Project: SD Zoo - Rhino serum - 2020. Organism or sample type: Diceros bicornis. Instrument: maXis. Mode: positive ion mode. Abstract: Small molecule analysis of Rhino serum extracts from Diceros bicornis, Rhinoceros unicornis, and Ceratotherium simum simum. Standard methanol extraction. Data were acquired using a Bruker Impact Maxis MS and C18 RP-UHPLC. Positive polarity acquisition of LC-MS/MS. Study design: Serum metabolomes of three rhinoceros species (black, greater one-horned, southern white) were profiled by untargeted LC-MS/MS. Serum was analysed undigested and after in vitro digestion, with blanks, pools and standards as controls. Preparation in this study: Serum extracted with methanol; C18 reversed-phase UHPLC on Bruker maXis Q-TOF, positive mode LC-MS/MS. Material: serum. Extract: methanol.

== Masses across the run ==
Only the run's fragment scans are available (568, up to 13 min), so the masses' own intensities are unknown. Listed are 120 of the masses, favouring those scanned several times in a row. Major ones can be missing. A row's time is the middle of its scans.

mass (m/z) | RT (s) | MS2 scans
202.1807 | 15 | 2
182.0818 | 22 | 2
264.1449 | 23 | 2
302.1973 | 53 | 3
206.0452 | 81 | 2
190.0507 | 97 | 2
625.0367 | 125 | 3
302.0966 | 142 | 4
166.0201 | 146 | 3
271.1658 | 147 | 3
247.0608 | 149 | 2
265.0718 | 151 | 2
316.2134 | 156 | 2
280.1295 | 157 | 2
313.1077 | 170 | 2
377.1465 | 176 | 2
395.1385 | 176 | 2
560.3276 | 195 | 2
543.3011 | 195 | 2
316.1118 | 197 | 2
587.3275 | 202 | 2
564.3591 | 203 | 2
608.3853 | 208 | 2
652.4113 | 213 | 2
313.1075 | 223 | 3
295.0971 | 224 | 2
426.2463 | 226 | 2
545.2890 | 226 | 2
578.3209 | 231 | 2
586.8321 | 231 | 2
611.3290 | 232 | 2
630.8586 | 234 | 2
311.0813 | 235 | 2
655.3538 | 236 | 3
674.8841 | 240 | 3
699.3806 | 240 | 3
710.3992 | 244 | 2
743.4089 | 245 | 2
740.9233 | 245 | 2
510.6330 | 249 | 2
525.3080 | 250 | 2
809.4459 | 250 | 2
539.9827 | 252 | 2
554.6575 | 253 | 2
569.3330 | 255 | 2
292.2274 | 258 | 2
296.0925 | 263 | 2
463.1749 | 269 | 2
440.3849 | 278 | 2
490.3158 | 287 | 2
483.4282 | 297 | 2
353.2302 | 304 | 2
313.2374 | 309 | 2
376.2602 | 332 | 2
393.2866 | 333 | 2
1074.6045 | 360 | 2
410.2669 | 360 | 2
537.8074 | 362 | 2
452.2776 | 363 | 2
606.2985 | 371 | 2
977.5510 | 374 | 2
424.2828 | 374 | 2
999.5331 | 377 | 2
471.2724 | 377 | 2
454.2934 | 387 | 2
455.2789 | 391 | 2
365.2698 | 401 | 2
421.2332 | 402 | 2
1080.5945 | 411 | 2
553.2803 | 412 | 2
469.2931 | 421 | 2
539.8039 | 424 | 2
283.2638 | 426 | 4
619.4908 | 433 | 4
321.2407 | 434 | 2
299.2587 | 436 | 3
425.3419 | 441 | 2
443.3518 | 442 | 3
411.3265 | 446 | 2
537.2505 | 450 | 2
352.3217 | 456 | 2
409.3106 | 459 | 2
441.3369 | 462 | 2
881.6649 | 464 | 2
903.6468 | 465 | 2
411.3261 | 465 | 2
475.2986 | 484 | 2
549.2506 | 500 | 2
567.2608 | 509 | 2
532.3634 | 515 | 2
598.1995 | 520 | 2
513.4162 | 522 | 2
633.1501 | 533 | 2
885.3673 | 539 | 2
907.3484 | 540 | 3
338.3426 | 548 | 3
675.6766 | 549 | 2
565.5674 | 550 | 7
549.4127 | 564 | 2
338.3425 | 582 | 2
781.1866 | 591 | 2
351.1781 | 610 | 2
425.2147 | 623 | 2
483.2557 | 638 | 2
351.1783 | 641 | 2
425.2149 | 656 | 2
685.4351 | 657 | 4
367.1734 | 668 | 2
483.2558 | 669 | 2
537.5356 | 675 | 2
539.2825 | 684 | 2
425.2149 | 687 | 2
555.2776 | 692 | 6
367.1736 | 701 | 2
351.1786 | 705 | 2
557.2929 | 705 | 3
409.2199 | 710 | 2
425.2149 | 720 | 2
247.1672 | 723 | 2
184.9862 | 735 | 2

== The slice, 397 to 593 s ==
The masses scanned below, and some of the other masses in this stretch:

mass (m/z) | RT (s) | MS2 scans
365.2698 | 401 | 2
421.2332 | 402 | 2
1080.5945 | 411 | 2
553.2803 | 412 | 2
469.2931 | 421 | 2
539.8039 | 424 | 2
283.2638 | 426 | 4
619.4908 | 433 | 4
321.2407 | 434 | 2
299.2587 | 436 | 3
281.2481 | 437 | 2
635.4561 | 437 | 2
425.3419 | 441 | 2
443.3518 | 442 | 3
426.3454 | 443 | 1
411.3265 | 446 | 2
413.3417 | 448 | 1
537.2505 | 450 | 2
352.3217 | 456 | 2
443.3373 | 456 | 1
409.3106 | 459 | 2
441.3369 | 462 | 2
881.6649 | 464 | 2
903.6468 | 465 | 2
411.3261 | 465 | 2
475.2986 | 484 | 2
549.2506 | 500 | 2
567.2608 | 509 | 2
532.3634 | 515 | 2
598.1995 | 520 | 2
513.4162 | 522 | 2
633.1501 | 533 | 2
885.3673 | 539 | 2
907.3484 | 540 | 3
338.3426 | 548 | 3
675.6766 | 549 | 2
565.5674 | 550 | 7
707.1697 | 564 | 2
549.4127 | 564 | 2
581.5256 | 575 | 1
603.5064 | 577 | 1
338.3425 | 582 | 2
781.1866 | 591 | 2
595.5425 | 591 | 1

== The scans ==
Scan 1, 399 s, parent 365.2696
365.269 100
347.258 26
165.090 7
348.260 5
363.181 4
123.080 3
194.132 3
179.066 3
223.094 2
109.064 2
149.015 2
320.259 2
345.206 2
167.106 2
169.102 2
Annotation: The ion is C22H37O4+. This scan alone may not settle the call.

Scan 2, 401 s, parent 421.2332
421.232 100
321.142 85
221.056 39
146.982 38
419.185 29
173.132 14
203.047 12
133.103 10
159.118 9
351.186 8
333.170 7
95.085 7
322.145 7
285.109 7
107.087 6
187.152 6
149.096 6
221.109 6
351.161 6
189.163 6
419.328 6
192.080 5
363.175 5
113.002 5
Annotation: The ion is C18H39NaO7P+. This scan alone may not settle the call.

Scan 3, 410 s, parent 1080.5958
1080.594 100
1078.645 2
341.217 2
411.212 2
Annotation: Ion C56H83N9NaO9S+, likely [M+Na]+ of C56H83N9O9S; structure open. Confidence 0.84. Likely class: Carboxylic acids and derivatives. This ion alone may not settle the call.

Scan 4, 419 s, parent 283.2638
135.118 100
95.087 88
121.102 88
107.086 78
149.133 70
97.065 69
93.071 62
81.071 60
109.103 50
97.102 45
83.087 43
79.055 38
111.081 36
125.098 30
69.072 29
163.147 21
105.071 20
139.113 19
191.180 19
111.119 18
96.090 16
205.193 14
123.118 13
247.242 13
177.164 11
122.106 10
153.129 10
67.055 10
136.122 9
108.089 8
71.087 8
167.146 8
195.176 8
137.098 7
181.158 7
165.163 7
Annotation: Ion C18H35O2+, likely [M+H]+ of C18H34O2; structure open. Confidence 0.86. Likely class: Fatty Acyls.
Peak assignments: m/z 67.055 C5H7+ | m/z 79.055 C6H7+ | m/z 81.071 C6H9+ | m/z 93.071 C7H9+ | m/z 95.087 C7H11+ | m/z 97.065 C6H9O+ | m/z 97.102 C7H13+ | m/z 105.071 C8H9+ | m/z 107.086 C8H11+ | m/z 109.103 C8H13+ | m/z 111.081 C7H11O+ | m/z 121.102 C9H13+ | m/z 123.118 C9H15+ | m/z 135.118 C10H15+ | m/z 139.113 C9H15O+ | m/z 149.133 C11H17+ | m/z 153.129 C10H17O+ | m/z 195.176 C13H23O+ (loss of C5H12O)

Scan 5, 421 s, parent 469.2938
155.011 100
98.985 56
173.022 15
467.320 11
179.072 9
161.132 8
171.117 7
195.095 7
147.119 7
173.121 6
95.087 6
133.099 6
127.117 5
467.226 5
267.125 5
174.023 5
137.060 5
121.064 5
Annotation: A weak lead: LPG O-16:1, C22H45O8P, [M+H]+. Confidence 0.66.
Peak assignments: m/z 98.985 H4O4P+ | m/z 137.060 C8H9O2+ | m/z 155.011 C3H8O5P+ | m/z 171.117 C13H15+ | m/z 173.022 C3H10O6P+

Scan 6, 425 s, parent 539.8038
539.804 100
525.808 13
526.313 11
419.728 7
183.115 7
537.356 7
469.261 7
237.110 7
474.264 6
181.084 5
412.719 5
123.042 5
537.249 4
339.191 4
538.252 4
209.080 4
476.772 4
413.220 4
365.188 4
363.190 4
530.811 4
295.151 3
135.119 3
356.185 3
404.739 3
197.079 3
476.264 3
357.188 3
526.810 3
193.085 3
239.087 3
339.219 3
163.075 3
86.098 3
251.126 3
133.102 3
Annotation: Small ions: 133.102 C10H13+.

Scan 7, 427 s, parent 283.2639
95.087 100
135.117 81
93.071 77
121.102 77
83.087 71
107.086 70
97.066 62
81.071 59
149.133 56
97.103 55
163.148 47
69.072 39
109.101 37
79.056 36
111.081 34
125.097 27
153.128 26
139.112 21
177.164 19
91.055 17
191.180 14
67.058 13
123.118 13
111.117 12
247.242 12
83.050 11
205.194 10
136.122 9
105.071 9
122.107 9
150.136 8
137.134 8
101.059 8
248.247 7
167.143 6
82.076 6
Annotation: Ion C18H35O2+, likely [M+H]+ of C18H34O2; structure open. Confidence 0.86.
Peak assignments: m/z 81.071 C6H9+ | m/z 83.050 C5H7O+ | m/z 83.087 C6H11+ | m/z 91.055 C7H7+ | m/z 93.071 C7H9+ | m/z 95.087 C7H11+ | m/z 97.103 C7H13+ | m/z 105.071 C8H9+ | m/z 107.086 C8H11+ | m/z 109.101 C8H13+ | m/z 111.081 C7H11O+ | m/z 111.117 C8H15+ | m/z 121.102 C9H13+ | m/z 123.118 C9H15+ | m/z 125.097 C8H13O+ | m/z 135.117 C10H15+ | m/z 137.134 C10H17+ | m/z 139.112 C9H15O+ | m/z 149.133 C11H17+ | m/z 153.128 C10H17O+

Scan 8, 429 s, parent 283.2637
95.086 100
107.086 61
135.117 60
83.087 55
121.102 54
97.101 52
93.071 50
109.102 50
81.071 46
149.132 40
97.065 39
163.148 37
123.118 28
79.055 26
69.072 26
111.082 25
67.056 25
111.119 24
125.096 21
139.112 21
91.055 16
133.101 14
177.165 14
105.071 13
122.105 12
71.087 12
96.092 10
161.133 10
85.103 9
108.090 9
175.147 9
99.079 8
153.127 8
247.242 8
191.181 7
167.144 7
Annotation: Ion C18H35O2+, likely [M+H]+ of C18H34O2; structure open. Confidence 0.85.
Peak assignments: m/z 71.087 C5H11+ | m/z 79.055 C6H7+ | m/z 81.071 C6H9+ | m/z 83.087 C6H11+ | m/z 91.055 C7H7+ | m/z 93.071 C7H9+ | m/z 95.086 C7H11+ | m/z 97.065 C6H9O+ | m/z 97.101 C7H13+ | m/z 105.071 C8H9+ | m/z 107.086 C8H11+ | m/z 109.102 C8H13+ | m/z 111.082 C7H11O+ | m/z 121.102 C9H13+ | m/z 123.118 C9H15+ | m/z 125.096 C8H13O+ | m/z 133.101 C10H13+ | m/z 135.117 C10H15+ | m/z 139.112 C9H15O+ | m/z 149.132 C11H17+ | m/z 167.144 C11H19O+

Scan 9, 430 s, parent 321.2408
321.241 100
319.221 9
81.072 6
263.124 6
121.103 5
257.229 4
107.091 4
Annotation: The ion is C18H34NaO3+. This ion alone may not settle the call.

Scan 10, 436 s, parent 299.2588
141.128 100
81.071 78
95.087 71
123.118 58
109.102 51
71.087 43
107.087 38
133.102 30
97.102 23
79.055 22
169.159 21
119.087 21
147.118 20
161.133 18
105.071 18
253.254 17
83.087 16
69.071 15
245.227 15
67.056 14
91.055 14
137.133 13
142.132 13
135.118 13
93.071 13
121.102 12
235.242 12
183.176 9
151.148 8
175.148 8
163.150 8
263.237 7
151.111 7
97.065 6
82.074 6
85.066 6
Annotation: Tentatively 10-Oxooctadecanoic acid, CCCCCCCCC(=O)CCCCCCCCC(=O)O (C18H34O3, [M+H]+). Confidence 0.65.
Peak assignments: m/z 71.087 C5H11+ | m/z 79.055 C6H7+ | m/z 81.071 C6H9+ | m/z 85.066 C5H9O+ | m/z 91.055 C7H7+ | m/z 93.071 C7H9+ | m/z 95.087 C7H11+ | m/z 97.065 C6H9O+ | m/z 97.102 C7H13+ | m/z 105.071 C8H9+ | m/z 107.087 C8H11+ | m/z 109.102 C8H13+ | m/z 119.087 C9H11+ | m/z 121.102 C9H13+ | m/z 123.118 C9H15+ | m/z 133.102 C10H13+ | m/z 135.118 C10H15+ | m/z 137.133 C10H17+ | m/z 141.128 C9H17O+ | m/z 147.118 C11H15+ | m/z 151.148 C11H19+ | m/z 161.133 C12H17+ | m/z 169.159 C11H21O+ | m/z 235.242 C17H31+ (loss of CH2O2 + H2O) | m/z 245.227 C18H29+ (loss of 3 H2O) | m/z 253.254 C17H33O+ (loss of CH2O2)
Structure candidates for C18H34O3 [M+H]+, most likely first: 10-Oxooctadecanoic acid, CCCCCCCCC(=O)CCCCCCCCC(=O)O, p=0.65 | something else, p=0.35

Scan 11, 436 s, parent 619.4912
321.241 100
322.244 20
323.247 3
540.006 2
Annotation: Elutes with scan 10, and together they fit one molecule, C18H34O3, as [M+H]+ there and [2M+Na]+ here. That would make the ion C36H68NaO6+.
Peak assignments: m/z 321.241 C18H34NaO3+

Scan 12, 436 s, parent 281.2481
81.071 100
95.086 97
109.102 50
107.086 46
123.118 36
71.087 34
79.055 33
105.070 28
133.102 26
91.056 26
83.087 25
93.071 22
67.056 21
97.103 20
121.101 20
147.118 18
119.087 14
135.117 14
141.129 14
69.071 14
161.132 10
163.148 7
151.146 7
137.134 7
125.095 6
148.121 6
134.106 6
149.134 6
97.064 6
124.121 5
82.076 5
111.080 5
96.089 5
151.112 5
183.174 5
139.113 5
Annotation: Elutes with scan 10, and the two masses fit one molecule, C18H34O3, as [M+H]+ there and [M+H-H2O]+ here. The ion is then C18H33O2+.
Peak assignments: m/z 71.087 C5H11+ | m/z 79.055 C6H7+ | m/z 83.087 C6H11+ | m/z 93.071 C7H9+ | m/z 95.086 C7H11+ | m/z 105.070 C8H9+ | m/z 107.086 C8H11+ | m/z 109.102 C8H13+ | m/z 111.080 C7H11O+ | m/z 119.087 C9H11+ | m/z 121.101 C9H13+ | m/z 123.118 C9H15+ | m/z 133.102 C10H13+ | m/z 135.117 C10H15+ | m/z 137.134 C10H17+ | m/z 139.113 C9H15O+ | m/z 141.129 C9H17O+ | m/z 147.118 C11H15+ | m/z 149.134 C11H17+ | m/z 151.112 C10H15O+ | m/z 163.148 C12H19+

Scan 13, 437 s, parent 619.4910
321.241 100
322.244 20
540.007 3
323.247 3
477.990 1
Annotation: Appears at about the same time as scan 10, and together they fit one molecule, C18H34O3, as [M+H]+ there and [2M+Na]+ here. The ion is then C36H68NaO6+.
Peak assignments: m/z 321.241 C18H34NaO3+

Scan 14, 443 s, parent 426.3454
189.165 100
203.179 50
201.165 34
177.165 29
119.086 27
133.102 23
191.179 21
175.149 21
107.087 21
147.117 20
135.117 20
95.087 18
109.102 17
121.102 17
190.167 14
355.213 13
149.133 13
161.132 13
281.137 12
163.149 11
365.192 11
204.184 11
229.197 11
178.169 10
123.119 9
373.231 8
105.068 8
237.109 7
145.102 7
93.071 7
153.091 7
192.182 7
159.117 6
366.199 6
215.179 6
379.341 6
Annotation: The ion is C29H45O2+. Confidence 0.96. Likely class: Prenol lipids. The selected precursor is its M+1 isotope peak.

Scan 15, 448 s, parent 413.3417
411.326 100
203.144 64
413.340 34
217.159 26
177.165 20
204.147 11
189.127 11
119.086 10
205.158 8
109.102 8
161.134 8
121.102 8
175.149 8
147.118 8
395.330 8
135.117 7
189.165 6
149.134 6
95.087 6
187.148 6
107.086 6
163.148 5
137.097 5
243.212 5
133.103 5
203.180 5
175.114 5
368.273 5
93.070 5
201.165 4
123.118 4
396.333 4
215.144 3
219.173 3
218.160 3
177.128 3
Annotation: Ion C28H45O2+, likely [M+H]+ of C28H44O2; structure open.

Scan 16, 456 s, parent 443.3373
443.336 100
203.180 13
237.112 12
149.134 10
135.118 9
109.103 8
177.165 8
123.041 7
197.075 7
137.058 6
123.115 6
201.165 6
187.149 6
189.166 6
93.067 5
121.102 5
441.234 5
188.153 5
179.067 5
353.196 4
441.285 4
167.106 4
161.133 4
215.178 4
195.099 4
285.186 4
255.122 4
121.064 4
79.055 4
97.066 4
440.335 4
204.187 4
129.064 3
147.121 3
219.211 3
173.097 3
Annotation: Small ions: 161.133 C12H17+, 135.118 C10H15+, 121.102 C9H13+, 109.103 C8H13+, 97.066 C6H9O+, 79.055 C6H7+.

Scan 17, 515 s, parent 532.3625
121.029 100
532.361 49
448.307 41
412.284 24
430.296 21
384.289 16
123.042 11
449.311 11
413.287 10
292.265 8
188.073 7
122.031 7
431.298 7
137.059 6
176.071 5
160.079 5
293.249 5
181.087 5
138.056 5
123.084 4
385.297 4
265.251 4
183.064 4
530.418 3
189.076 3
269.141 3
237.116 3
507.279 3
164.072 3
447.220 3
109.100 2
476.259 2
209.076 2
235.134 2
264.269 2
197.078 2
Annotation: Ion formula probably C31H50NO6+. Confidence 0.82.
Peak assignments: m/z 121.029 C7H5O2+ | m/z 138.056 C7H8NO2+ | m/z 176.071 C10H10NO2+ | m/z 181.087 C10H13O3+ | m/z 188.073 C11H10NO2+ | m/z 292.265 C19H34NO+ | m/z 293.249 C19H33O2+ | m/z 385.297 C22H41O5+ | m/z 412.284 C23H40O6+• | m/z 430.296 C26H40NO4+ | m/z 448.307 C26H42NO5+ (loss of C5H8O) | m/z 532.361 C31H50NO6+ (precursor)

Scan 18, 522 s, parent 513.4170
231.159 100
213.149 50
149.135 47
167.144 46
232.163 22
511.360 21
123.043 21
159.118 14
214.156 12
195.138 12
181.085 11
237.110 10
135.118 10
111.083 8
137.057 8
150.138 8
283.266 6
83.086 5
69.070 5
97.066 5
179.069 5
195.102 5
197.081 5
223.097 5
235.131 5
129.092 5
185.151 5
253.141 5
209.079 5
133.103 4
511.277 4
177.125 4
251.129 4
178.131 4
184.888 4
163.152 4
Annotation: Ion C30H57O6+, likely [M+H]+ of C30H56O6; structure open. Confidence 0.81. Likely class: Fatty Acyls.
Peak assignments: m/z 69.070 C5H9+ | m/z 83.086 C6H11+ | m/z 97.066 C6H9O+ | m/z 129.092 C7H13O2+ | m/z 133.103 C10H13+ | m/z 135.118 C10H15+ | m/z 159.118 C12H15+ | m/z 167.144 C11H19O+ | m/z 195.102 C11H15O3+ | m/z 213.149 C12H21O3+ | m/z 223.097 C12H15O4+ | m/z 231.159 C12H23O4+ | m/z 251.129 C14H19O4+ | m/z 283.266 C18H35O2+

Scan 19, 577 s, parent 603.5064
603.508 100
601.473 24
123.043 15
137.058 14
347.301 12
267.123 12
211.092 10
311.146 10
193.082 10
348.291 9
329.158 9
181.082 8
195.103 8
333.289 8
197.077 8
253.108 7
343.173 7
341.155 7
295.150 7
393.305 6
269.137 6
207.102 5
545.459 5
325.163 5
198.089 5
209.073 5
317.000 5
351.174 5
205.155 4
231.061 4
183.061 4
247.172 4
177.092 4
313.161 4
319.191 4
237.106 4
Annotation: The ion is C35H68N2NaO4+. This ion alone may not settle the call.

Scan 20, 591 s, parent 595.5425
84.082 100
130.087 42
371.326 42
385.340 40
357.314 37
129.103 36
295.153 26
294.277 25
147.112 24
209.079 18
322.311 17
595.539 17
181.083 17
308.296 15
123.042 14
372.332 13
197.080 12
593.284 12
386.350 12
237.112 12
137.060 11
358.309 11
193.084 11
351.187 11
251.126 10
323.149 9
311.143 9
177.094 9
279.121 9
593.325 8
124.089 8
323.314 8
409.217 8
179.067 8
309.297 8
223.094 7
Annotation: Small ions: 130.087 C6H12NO2+, 129.103 C6H13N2O+, 84.082 C5H10N+. Often a marker: 84.082 (lysine or pipecolate immonium); isomers are possible.

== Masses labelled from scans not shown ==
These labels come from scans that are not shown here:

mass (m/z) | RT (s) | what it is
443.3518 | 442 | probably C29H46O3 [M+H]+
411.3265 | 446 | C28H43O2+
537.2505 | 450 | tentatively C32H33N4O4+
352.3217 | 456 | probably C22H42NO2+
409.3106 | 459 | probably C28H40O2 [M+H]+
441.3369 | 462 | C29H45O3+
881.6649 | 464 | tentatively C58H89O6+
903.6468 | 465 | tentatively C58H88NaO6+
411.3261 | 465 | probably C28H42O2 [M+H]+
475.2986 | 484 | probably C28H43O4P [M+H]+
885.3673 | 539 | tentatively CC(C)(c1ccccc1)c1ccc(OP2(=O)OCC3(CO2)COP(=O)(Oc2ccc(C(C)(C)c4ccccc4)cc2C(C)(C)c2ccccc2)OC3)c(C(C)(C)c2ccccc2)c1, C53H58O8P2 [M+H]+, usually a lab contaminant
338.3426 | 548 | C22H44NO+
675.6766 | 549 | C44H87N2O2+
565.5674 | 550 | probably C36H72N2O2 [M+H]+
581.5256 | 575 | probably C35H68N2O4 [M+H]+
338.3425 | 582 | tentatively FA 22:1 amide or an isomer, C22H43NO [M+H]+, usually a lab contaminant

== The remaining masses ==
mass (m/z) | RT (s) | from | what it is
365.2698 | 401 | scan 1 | probably C22H37O4+
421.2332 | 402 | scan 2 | probably C18H39NaO7P+
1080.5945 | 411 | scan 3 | probably C56H83N9O9S [M+Na]+
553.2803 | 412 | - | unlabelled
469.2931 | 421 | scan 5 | tentatively LPG O-16:1, C22H45O8P [M+H]+
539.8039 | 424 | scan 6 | unlabelled
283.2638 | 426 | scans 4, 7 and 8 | probably C18H34O2 [M+H]+
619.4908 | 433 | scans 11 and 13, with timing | probably [2M+Na]+ of the molecule that gives 299.2587 (tentatively 10-Oxooctadecanoic acid)
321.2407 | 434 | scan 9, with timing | probably [M+Na]+ of the molecule that gives 299.2587 (tentatively 10-Oxooctadecanoic acid)
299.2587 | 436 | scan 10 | tentatively 10-Oxooctadecanoic acid, C18H34O3 [M+H]+
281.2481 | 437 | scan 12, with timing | probably [M+H-H2O]+ of the molecule that gives 299.2587 (tentatively 10-Oxooctadecanoic acid)
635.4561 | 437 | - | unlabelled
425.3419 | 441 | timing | probably [M+H-H2O]+ of the molecule that gives 443.3518 (C29H46O3)
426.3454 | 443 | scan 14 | perhaps an isotope peak of C29H45O2+
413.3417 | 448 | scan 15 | probably C28H44O2 [M+H]+
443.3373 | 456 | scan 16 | unlabelled
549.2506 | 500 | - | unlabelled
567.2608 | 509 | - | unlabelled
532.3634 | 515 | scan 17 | tentatively C31H50NO6+
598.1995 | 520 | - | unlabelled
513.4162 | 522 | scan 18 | probably C30H56O6 [M+H]+
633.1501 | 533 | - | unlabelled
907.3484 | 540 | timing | probably [M+Na]+ of the molecule that gives 885.3673 (C53H58O8P2), usually a lab contaminant
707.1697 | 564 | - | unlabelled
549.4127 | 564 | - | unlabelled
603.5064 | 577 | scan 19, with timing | probably [M+Na]+ of the molecule that gives 581.5256 (C35H68N2O4)
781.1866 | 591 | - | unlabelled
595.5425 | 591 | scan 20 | unlabelled

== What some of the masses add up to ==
- At 436 s, 4 masses probably come from one molecule, tentatively 10-Oxooctadecanoic acid (C18H34O3): 299.2587 [M+H]+, 321.2407 [M+Na]+, 281.2481 [M+H-H2O]+ and 619.4908 [2M+Na]+.
- At 442 s, 2 masses probably come from one molecule, C29H46O3: 443.3518 [M+H]+ and 425.3419 [M+H-H2O]+.
- At 539 s, 2 masses probably come from one molecule, tentatively CC(C)(c1ccccc1)c1ccc(OP2(=O)OCC3(CO2)COP(=O)(Oc2ccc(C(C)(C)c4ccccc4)cc2C(C)(C)c2ccccc2)OC3)c(C(C)(C)c2ccccc2)c1 (C53H58O8P2), usually a lab contaminant: 885.3673 [M+H]+ and 907.3484 [M+Na]+.
- At 575 s, 2 masses probably come from one molecule, C35H68N2O4: 581.5256 [M+H]+ and 603.5064 [M+Na]+.